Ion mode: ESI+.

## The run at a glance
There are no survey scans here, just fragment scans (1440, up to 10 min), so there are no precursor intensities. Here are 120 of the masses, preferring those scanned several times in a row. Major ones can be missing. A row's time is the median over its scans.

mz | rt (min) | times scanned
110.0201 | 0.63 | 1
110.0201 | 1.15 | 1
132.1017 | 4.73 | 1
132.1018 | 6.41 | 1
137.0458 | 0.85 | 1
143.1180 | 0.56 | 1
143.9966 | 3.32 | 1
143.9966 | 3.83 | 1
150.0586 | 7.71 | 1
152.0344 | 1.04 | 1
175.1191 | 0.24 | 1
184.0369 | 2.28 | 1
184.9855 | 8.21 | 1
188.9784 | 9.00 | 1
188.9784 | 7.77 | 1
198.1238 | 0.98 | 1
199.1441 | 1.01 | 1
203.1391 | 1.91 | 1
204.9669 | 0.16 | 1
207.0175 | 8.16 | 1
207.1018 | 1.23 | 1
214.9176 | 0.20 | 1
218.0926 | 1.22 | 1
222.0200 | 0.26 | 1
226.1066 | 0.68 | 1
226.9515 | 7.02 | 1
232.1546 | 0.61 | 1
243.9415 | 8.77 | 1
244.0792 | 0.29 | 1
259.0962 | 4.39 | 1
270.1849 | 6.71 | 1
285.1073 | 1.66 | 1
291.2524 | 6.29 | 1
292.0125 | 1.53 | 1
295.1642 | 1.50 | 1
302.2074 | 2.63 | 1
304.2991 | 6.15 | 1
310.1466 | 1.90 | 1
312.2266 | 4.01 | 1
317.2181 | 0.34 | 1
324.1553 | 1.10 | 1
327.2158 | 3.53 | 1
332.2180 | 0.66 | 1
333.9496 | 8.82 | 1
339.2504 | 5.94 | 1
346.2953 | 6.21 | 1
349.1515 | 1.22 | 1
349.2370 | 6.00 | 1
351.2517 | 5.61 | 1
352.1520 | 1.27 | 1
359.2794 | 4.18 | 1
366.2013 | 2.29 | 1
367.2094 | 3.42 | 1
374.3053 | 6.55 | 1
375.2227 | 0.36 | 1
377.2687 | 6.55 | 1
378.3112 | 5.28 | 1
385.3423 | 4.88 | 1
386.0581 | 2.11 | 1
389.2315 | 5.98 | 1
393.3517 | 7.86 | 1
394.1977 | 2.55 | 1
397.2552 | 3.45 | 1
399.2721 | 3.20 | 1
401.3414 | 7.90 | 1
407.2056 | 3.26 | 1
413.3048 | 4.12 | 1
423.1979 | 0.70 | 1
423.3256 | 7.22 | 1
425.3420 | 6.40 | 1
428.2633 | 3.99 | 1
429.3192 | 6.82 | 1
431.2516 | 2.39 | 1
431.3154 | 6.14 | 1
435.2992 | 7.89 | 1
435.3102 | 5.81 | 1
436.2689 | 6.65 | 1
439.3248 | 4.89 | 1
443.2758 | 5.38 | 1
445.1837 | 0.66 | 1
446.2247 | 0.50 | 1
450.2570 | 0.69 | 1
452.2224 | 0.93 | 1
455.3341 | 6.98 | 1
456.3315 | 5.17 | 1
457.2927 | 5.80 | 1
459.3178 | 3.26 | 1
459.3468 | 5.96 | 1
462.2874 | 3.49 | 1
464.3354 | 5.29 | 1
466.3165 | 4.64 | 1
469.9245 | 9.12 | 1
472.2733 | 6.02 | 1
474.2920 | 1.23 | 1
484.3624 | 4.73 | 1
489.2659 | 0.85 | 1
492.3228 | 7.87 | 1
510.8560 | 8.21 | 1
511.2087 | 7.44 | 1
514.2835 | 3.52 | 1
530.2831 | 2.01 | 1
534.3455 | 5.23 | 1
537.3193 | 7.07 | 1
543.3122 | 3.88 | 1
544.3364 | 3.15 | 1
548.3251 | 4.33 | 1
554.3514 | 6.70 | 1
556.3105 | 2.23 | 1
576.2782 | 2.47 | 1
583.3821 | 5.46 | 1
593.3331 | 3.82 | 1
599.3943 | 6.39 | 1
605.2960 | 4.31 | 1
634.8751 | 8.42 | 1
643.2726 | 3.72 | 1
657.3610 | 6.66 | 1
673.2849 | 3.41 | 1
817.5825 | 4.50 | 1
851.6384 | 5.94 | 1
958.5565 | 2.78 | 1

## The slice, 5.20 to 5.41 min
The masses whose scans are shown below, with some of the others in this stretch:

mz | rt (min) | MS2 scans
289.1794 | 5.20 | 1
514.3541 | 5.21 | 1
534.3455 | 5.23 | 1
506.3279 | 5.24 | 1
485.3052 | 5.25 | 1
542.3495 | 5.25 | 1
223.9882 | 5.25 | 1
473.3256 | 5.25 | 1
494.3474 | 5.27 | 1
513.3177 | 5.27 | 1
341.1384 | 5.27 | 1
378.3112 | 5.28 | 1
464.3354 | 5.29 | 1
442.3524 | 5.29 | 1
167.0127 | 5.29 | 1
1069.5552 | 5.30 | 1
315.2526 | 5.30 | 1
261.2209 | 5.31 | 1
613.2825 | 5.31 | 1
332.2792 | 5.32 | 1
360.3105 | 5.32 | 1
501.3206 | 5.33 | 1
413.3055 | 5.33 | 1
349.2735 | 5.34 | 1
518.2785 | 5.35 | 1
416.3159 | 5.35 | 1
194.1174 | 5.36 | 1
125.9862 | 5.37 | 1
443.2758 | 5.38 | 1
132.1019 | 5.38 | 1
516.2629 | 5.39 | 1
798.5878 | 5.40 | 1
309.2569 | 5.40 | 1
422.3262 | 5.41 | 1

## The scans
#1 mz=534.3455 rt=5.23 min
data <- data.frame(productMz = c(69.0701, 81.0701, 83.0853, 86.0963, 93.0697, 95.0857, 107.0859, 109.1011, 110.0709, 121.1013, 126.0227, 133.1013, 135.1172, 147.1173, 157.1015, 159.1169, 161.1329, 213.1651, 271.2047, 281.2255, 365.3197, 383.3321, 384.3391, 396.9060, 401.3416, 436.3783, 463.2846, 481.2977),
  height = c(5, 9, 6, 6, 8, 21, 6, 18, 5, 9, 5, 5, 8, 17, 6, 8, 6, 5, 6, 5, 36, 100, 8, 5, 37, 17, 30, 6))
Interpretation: Ion C27H52NO7S+, likely [M+NH4]+ of C27H48O7S; structure open.

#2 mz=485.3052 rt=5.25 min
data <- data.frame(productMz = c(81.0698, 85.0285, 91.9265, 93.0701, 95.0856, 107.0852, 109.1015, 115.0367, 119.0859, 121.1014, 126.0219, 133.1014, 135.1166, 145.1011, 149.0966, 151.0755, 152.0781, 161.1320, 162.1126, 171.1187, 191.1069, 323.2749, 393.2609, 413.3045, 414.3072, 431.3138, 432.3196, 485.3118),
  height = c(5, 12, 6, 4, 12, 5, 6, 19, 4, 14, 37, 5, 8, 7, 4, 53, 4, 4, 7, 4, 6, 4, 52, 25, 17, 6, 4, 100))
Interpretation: Ion formula probably C24H46NaO8+. This scan alone may not settle the call.
Assigned peaks: 81.0698 C6H9+; 85.0285 C4H5O2+; 93.0701 C7H9+; 95.0856 C7H11+; 107.0852 C8H11+; 109.1015 C8H13+; 115.0367 C3H8NaO3+; 119.0859 C9H11+; 121.1014 C9H13+; 133.1014 C10H13+; 135.1166 C10H15+; 145.1011 C11H13+; 149.0966 C10H13O+; 151.0755 C9H11O2+; 161.1320 C12H17+; 191.1069 C12H15O2+; 393.2609 C21H38NaO5+ (loss of C3H8O3); 485.3118 C24H46NaO8+ precursor

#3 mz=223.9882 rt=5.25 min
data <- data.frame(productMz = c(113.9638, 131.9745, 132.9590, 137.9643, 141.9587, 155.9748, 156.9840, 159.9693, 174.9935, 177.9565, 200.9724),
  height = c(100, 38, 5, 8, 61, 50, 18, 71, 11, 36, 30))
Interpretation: Reads as inorganic or metal-containing ion.

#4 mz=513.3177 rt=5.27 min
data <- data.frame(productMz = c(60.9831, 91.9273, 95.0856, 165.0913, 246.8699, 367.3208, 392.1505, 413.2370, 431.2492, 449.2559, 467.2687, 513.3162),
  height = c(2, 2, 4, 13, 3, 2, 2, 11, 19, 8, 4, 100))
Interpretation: Ion formula C29H46NaO6+; adduct and structure open. This scan alone may not settle the call.

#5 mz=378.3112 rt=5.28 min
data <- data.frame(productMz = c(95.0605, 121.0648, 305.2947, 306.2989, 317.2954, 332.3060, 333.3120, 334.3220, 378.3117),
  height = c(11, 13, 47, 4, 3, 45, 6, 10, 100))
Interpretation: Ion C22H40N3O2+, likely [M+H]+ of C22H39N3O2; structure open. Class: Carboxylic acids and derivatives.
Assigned peaks: 95.0605 C5H7N2+; 121.0648 C8H9O+; 305.2947 C20H37N2+ (loss of C2H3NO2); 317.2954 C21H37N2+ (loss of CH3NO2); 332.3060 C21H38N3+ (loss of CH2O2); 334.3220 C21H40N3+ (loss of CO2); 378.3117 C22H40N3O2+ precursor
Candidates for C22H39N3O2 [M+H]+, with the chance of each: CCCCCCCCCCCCCCCC1NC(C(=O)O)Cc2[nH]cnc21 (in silico) 19%; something else 81%

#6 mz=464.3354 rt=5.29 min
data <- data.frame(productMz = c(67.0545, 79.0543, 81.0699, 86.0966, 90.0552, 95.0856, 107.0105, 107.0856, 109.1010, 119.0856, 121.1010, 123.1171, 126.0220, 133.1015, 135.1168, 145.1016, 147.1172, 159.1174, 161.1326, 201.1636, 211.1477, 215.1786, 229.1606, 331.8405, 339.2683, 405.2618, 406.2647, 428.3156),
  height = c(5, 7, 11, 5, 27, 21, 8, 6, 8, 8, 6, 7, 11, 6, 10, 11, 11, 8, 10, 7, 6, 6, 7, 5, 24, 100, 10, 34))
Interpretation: A weak lead: CAR 18:1;O, C25H47NO5, [M+Na]+. This ion alone may not settle the call.
Assigned peaks: 67.0545 C5H7+; 79.0543 C6H7+; 81.0699 C6H9+; 86.0966 C5H12N+; 90.0552 C3H8NO2+; 95.0856 C7H11+; 107.0105 C4H4NaO2+; 107.0856 C8H11+; 109.1010 C8H13+; 119.0856 C9H11+; 121.1010 C9H13+; 123.1171 C9H15+; 133.1015 C10H13+; 135.1168 C10H15+; 145.1016 C11H13+; 147.1172 C11H15+; 159.1174 C12H15+; 161.1326 C12H17+; 201.1636 C15H21+; 211.1477 C16H19+; 215.1786 C16H23+; 339.2683 C24H35O+; 405.2618 C22H38NaO5+ (loss of C3H9N)

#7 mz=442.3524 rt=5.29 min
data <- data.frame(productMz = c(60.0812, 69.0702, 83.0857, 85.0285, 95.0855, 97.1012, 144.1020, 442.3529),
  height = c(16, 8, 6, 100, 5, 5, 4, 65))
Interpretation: Elutes with scan 6, and the two masses fit one molecule, C25H47NO5, as [M+Na]+ there and [M+H]+ here. [M+H]+ of CAR 18:1;O, C25H47NO5 (rule-based lipid annotation).
Assigned peaks: 60.0812 C3H10N+; 69.0702 C5H9+; 83.0857 C6H11+; 85.0285 C4H5O2+; 95.0855 C7H11+; 97.1012 C7H13+; 144.1020 C7H14NO2+; 442.3529 C25H48NO5+ precursor

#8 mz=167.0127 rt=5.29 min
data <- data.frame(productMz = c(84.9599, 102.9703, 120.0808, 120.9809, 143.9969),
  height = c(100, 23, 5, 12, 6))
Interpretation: Reads as inorganic or metal-containing ion.

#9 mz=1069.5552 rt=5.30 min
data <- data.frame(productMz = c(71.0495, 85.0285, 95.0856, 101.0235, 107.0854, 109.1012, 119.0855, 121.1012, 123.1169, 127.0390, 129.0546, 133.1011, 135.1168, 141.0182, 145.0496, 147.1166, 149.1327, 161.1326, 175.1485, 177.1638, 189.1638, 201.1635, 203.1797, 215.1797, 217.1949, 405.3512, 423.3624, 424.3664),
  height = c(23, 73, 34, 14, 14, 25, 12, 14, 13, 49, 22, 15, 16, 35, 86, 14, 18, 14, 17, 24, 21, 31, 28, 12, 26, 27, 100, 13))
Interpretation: [M+H]+ of C54H84O21; probably Soyasaponin bg, CC1=C(O)C(=O)CC(OC2CC(C)(C)CC3C4=CCC5C6(C)CCC(OC7OC(C(=O)O)C(O)C(O)C7OC7OC(CO)C(O)C(O)C7OC7OC(C)C(O)C(O)C7O)C(C)(CO)C6CCC5(C)C4(C)CCC23C)O1 or a near isomer.
Assigned peaks: 71.0495 C4H7O+; 85.0285 C4H5O2+; 95.0856 C7H11+; 101.0235 C4H5O3+; 107.0854 C8H11+; 109.1012 C8H13+; 119.0855 C9H11+; 121.1012 C9H13+; 123.1169 C9H15+; 127.0390 C6H7O3+; 129.0546 C6H9O3+; 133.1011 C10H13+; 135.1168 C10H15+; 141.0182 C6H5O4+; 145.0496 C6H9O4+; 147.1166 C11H15+; 149.1327 C11H17+; 161.1326 C12H17+; 175.1485 C13H19+; 177.1638 C13H21+; 189.1638 C14H21+; 201.1635 C15H21+; 203.1797 C15H23+; 215.1797 C16H23+; 217.1949 C16H25+; 405.3512 C30H45+; 423.3624 C30H47O+
Candidates, with the chance of each: Soyasaponin bg, CC1=C(O)C(=O)CC(OC2CC(C)(C)CC3C4=CCC5C6(C)CCC(OC7OC(C(=O)O)C(O)C(O)C7OC7OC(CO)C(O)C(O)C7OC7OC(C)C(O)C(O)C7O)C(C)(CO)C6CCC5(C)C4(C)CCC23C)O1 as [M+H]+ 21%; Primulic acid, CC1OC(OC2C(OC3CCC4(C)C(CCC5(C)C4CC=C4C6CC(C)(C)CCC6(CO)C(O)CC45C)C3(C)C)OC(C(=O)O)C(OC3OC(COC4OC(CO)C(O)C(O)C4O)C(O)C(O)C3O)C2O)C(O)C(O)C1O as [M+H-2H2O]+ 3%; something else 76%

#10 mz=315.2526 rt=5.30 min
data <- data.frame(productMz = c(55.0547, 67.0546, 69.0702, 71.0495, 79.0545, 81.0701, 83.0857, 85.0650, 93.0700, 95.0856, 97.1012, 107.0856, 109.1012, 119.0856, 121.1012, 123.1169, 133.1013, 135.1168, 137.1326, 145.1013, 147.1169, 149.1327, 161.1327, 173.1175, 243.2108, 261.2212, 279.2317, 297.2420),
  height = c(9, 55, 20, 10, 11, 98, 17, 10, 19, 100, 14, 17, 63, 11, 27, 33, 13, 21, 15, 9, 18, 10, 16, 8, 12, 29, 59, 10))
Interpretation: Ion C18H35O4+, likely [M+H]+ of C18H34O4; structure open.
Assigned peaks: 55.0547 C4H7+; 67.0546 C5H7+; 69.0702 C5H9+; 71.0495 C4H7O+; 79.0545 C6H7+; 81.0701 C6H9+; 83.0857 C6H11+; 85.0650 C5H9O+; 93.0700 C7H9+; 95.0856 C7H11+; 97.1012 C7H13+; 107.0856 C8H11+; 109.1012 C8H13+; 119.0856 C9H11+; 121.1012 C9H13+; 123.1169 C9H15+; 133.1013 C10H13+; 135.1168 C10H15+; 137.1326 C10H17+; 145.1013 C11H13+; 147.1169 C11H15+; 149.1327 C11H17+; 161.1327 C12H17+; 173.1175 C9H17O3+; 243.2108 C18H27+; 261.2212 C18H29O+ (loss of 3 H2O); 279.2317 C18H31O2+ (loss of 2 H2O); 297.2420 C18H33O3+ (loss of H2O)
Candidates for C18H34O4 [M+H]+, with the chance of each: 18-hydroxy-(9,10)-epoxy-octadecanoate, O=C(O)CCCCCCCC1OC1CCCCCCCCO 10%; something else 90%

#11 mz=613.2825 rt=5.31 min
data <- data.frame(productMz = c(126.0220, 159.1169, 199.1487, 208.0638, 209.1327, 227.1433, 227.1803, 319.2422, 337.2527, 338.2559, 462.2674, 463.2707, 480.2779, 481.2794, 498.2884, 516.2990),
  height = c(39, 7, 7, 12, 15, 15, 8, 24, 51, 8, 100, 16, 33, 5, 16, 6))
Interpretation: [M+NH4]+ of C26H45NO10S2; a weak lead is 3-Sulfocholyltaurine, CC(CCC(=O)NCCS(=O)(=O)O)C1CCC2C3C(O)CC4CC(OS(=O)(=O)O)CCC4(C)C3CC(O)C12C or something close to it. Class: Steroids and steroid derivatives.
Assigned peaks: 126.0220 C2H8NO3S+; 159.1169 C12H15+; 199.1487 C15H19+; 208.0638 C7H14NO4S+; 227.1433 C16H19O+; 227.1803 C17H23+; 516.2990 C26H46NO7S+ (loss of H3NO3S)
Candidates for C26H45NO10S2 [M+NH4]+, with the chance of each: 3-Sulfocholyltaurine, CC(CCC(=O)NCCS(=O)(=O)O)C1CCC2C3C(O)CC4CC(OS(=O)(=O)O)CCC4(C)C3CC(O)C12C 28%; CC(CCC(=O)NCCS(=O)(=O)O)C1CCC2C3C(OS(=O)(=O)O)CC4CC(O)CCC4(C)C3CC(O)C12C 14%; CC(CCC(=O)NCCS(=O)(=O)O)C1CCC2C3C(O)CC4CC(O)CCC4(C)C3CC(OS(=O)(=O)O)C12C (in silico) 3%; something else 55%

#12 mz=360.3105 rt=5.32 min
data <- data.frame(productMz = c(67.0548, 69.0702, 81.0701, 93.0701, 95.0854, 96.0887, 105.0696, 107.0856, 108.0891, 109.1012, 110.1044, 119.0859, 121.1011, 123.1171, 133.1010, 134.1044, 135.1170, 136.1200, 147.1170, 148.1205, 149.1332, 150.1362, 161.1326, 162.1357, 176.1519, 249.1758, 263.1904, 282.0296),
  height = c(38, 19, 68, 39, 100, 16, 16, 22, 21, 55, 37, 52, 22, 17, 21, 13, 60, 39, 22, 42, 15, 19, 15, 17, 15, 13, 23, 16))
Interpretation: Ion formula probably C20H42NO4+. This scan alone may not settle the call.
Assigned peaks: 67.0548 C5H7+; 69.0702 C5H9+; 81.0701 C6H9+; 93.0701 C7H9+; 95.0854 C7H11+; 105.0696 C8H9+; 107.0856 C8H11+; 109.1012 C8H13+; 119.0859 C9H11+; 121.1011 C9H13+; 123.1171 C9H15+; 133.1010 C10H13+; 135.1170 C10H15+; 147.1170 C11H15+; 149.1332 C11H17+; 161.1326 C12H17+

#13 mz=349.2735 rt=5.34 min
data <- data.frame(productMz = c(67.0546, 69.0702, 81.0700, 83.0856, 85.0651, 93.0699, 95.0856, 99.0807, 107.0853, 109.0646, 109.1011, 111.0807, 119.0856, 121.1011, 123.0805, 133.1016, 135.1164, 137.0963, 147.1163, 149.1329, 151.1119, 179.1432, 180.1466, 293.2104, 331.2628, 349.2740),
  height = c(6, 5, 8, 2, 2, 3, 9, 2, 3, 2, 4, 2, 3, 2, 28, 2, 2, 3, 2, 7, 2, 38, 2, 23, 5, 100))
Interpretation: [M+H]+ of C22H36O3; a weak lead is 12,15-Epoxy-13,14-dimethyleicosa-10,12,14-trienoic acid, CCCCCc1oc(C=CCCCCCCCCC(=O)O)c(C)c1C or something close to it.
Assigned peaks: 67.0546 C5H7+; 69.0702 C5H9+; 81.0700 C6H9+; 83.0856 C6H11+; 85.0651 C5H9O+; 93.0699 C7H9+; 95.0856 C7H11+; 99.0807 C6H11O+; 107.0853 C8H11+; 109.0646 C7H9O+; 109.1011 C8H13+; 111.0807 C7H11O+; 119.0856 C9H11+; 121.1011 C9H13+; 123.0805 C8H11O+; 133.1016 C10H13+; 135.1164 C10H15+; 137.0963 C9H13O+; 147.1163 C11H15+; 149.1329 C11H17+; 151.1119 C10H15O+; 179.1432 C12H19O+; 293.2104 C18H29O3+ (loss of C4H8); 331.2628 C22H35O2+ (loss of H2O); 349.2740 C22H37O3+ precursor

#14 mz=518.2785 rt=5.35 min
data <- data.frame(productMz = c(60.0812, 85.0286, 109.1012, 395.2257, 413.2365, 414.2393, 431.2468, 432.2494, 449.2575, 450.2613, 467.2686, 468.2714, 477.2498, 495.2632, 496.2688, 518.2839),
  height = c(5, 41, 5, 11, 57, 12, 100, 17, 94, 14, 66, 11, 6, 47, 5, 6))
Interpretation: Ranked ion formulas (unconfirmed): C25H44NO8S+, score 0.21. By mass alone: 85.0286 C4H5O2+, 60.0812 C3H10N+. Commonly read as 85.0286 (the acylcarnitine marker), though other structures fit.

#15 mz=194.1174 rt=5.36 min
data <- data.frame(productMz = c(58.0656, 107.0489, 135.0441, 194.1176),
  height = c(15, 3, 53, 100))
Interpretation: Tentatively (4-carboxyphenyl)methyl-trimethylazanium, C[N+](C)(C)Cc1ccc(C(=O)O)cc1 (C11H16NO2, [M]+).
Assigned peaks: 58.0656 C3H8N+; 107.0489 C7H7O+ (loss of C4H9NO); 135.0441 C8H7O2+ (loss of C3H9N); 194.1176 C11H16NO2+ precursor
Candidates for C11H16NO2 [M]+, with the chance of each: (4-carboxyphenyl)methyl-trimethylazanium, C[N+](C)(C)Cc1ccc(C(=O)O)cc1 58%; (3-carboxyphenyl)methyl-trimethylazanium, C[N+](C)(C)Cc1cccc(C(=O)O)c1 6%; something else 36%

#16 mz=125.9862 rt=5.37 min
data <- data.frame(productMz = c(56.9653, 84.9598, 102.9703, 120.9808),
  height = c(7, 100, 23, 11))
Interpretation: Reads as calcium adduct ion (CaC3H4NO2+).

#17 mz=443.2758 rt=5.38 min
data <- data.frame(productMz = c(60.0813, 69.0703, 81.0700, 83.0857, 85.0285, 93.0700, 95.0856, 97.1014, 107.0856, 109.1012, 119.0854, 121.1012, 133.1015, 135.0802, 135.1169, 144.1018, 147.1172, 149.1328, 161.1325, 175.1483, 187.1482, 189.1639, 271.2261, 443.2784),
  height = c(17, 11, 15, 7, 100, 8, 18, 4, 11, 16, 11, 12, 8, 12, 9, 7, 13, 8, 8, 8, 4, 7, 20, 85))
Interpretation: Ranked ion formulas (unconfirmed): C22H39N2O7+, score 0.23. By mass alone: 161.1325 C12H17+, 149.1328 C11H17+, 147.1172 C11H15+, 135.1169 C10H15+, 133.1015 C10H13+, 121.1012 C9H13+, 119.0854 C9H11+, 109.1012 C8H13+, 107.0856 C8H11+, 95.0856 C7H11+, 93.0700 C7H9+, 85.0285 C4H5O2+, 83.0857 C6H11+, 81.0700 C6H9+, 69.0703 C5H9+, 60.0813 C3H10N+. Commonly read as 85.0285 (the acylcarnitine marker), though other structures fit.

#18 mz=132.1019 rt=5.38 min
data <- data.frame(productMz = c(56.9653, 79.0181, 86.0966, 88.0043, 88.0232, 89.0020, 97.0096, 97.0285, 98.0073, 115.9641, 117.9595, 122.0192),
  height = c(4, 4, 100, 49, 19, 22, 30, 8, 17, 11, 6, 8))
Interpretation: Ion C6H14NO2+, likely [M+H]+ of C6H13NO2; structure open. Some main peaks are unassigned, so the spectrum may be mixed.

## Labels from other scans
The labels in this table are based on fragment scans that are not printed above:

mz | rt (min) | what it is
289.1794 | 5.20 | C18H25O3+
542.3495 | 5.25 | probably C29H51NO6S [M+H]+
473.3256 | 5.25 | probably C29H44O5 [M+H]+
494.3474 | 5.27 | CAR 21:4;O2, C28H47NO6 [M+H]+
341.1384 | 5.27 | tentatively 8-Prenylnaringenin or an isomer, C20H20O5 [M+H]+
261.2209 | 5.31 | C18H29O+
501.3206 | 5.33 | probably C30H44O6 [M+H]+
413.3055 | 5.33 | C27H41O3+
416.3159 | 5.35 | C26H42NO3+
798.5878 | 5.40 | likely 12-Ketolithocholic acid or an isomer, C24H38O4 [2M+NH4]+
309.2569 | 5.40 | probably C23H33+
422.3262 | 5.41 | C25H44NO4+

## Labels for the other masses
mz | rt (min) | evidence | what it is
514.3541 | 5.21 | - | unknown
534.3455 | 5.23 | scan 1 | probably C27H48O7S [M+NH4]+
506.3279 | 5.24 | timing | probably [M+H-2H2O]+ of the molecule that gives 542.3495 (C29H51NO6S)
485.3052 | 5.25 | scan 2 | tentatively C24H46NaO8+
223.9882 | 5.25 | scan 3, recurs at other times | probably an inorganic or metal-containing ion (perhaps background, or a peak's tail)
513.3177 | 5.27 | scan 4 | probably C29H46NaO6+
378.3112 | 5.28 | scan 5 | probably C22H39N3O2 [M+H]+
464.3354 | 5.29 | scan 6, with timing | probably [M+Na]+ of the molecule that gives 442.3524 (CAR 18:1;O)
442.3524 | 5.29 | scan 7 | CAR 18:1;O, C25H47NO5 [M+H]+
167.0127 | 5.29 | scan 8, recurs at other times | probably an inorganic or metal-containing ion (perhaps background, or a peak's tail)
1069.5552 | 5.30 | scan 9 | likely Soyasaponin bg or an isomer, C54H84O21 [M+H]+
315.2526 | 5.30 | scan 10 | probably C18H34O4 [M+H]+
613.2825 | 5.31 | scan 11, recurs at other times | tentatively 3-Sulfocholyltaurine or an isomer, C26H45NO10S2 [M+NH4]+ (perhaps background, or a peak's tail)
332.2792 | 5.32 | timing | probably [M+NH4]+ of the molecule that gives 315.2526 (C18H34O4)
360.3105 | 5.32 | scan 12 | tentatively C20H42NO4+
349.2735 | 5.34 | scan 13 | tentatively 12,15-Epoxy-13,14-dimethyleicosa-10,12,14-trienoic acid or an isomer, C22H36O3 [M+H]+
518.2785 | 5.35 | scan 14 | unknown
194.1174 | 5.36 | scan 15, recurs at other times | tentatively (4-carboxyphenyl)methyl-trimethylazanium, C11H16NO2 [M]+, usually a lab contaminant (perhaps background, or a peak's tail)
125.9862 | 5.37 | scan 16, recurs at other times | probably a calcium adduct ion (perhaps background, or a peak's tail)
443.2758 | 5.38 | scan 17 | unknown
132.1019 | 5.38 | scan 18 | probably C6H13NO2 [M+H]+ (the spectrum may be mixed)
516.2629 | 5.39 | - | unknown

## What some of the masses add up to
- At 5.25 min, 2 masses probably come from one molecule, C29H51NO6S: 542.3495 [M+H]+ and 506.3279 [M+H-2H2O]+.
- At 5.29 min, 2 masses probably come from one molecule, CAR 18:1;O (C25H47NO5): 442.3524 [M+H]+ and 464.3354 [M+Na]+.
- At 5.30 min, 2 masses probably come from one molecule, C18H34O4: 315.2526 [M+H]+ and 332.2792 [M+NH4]+.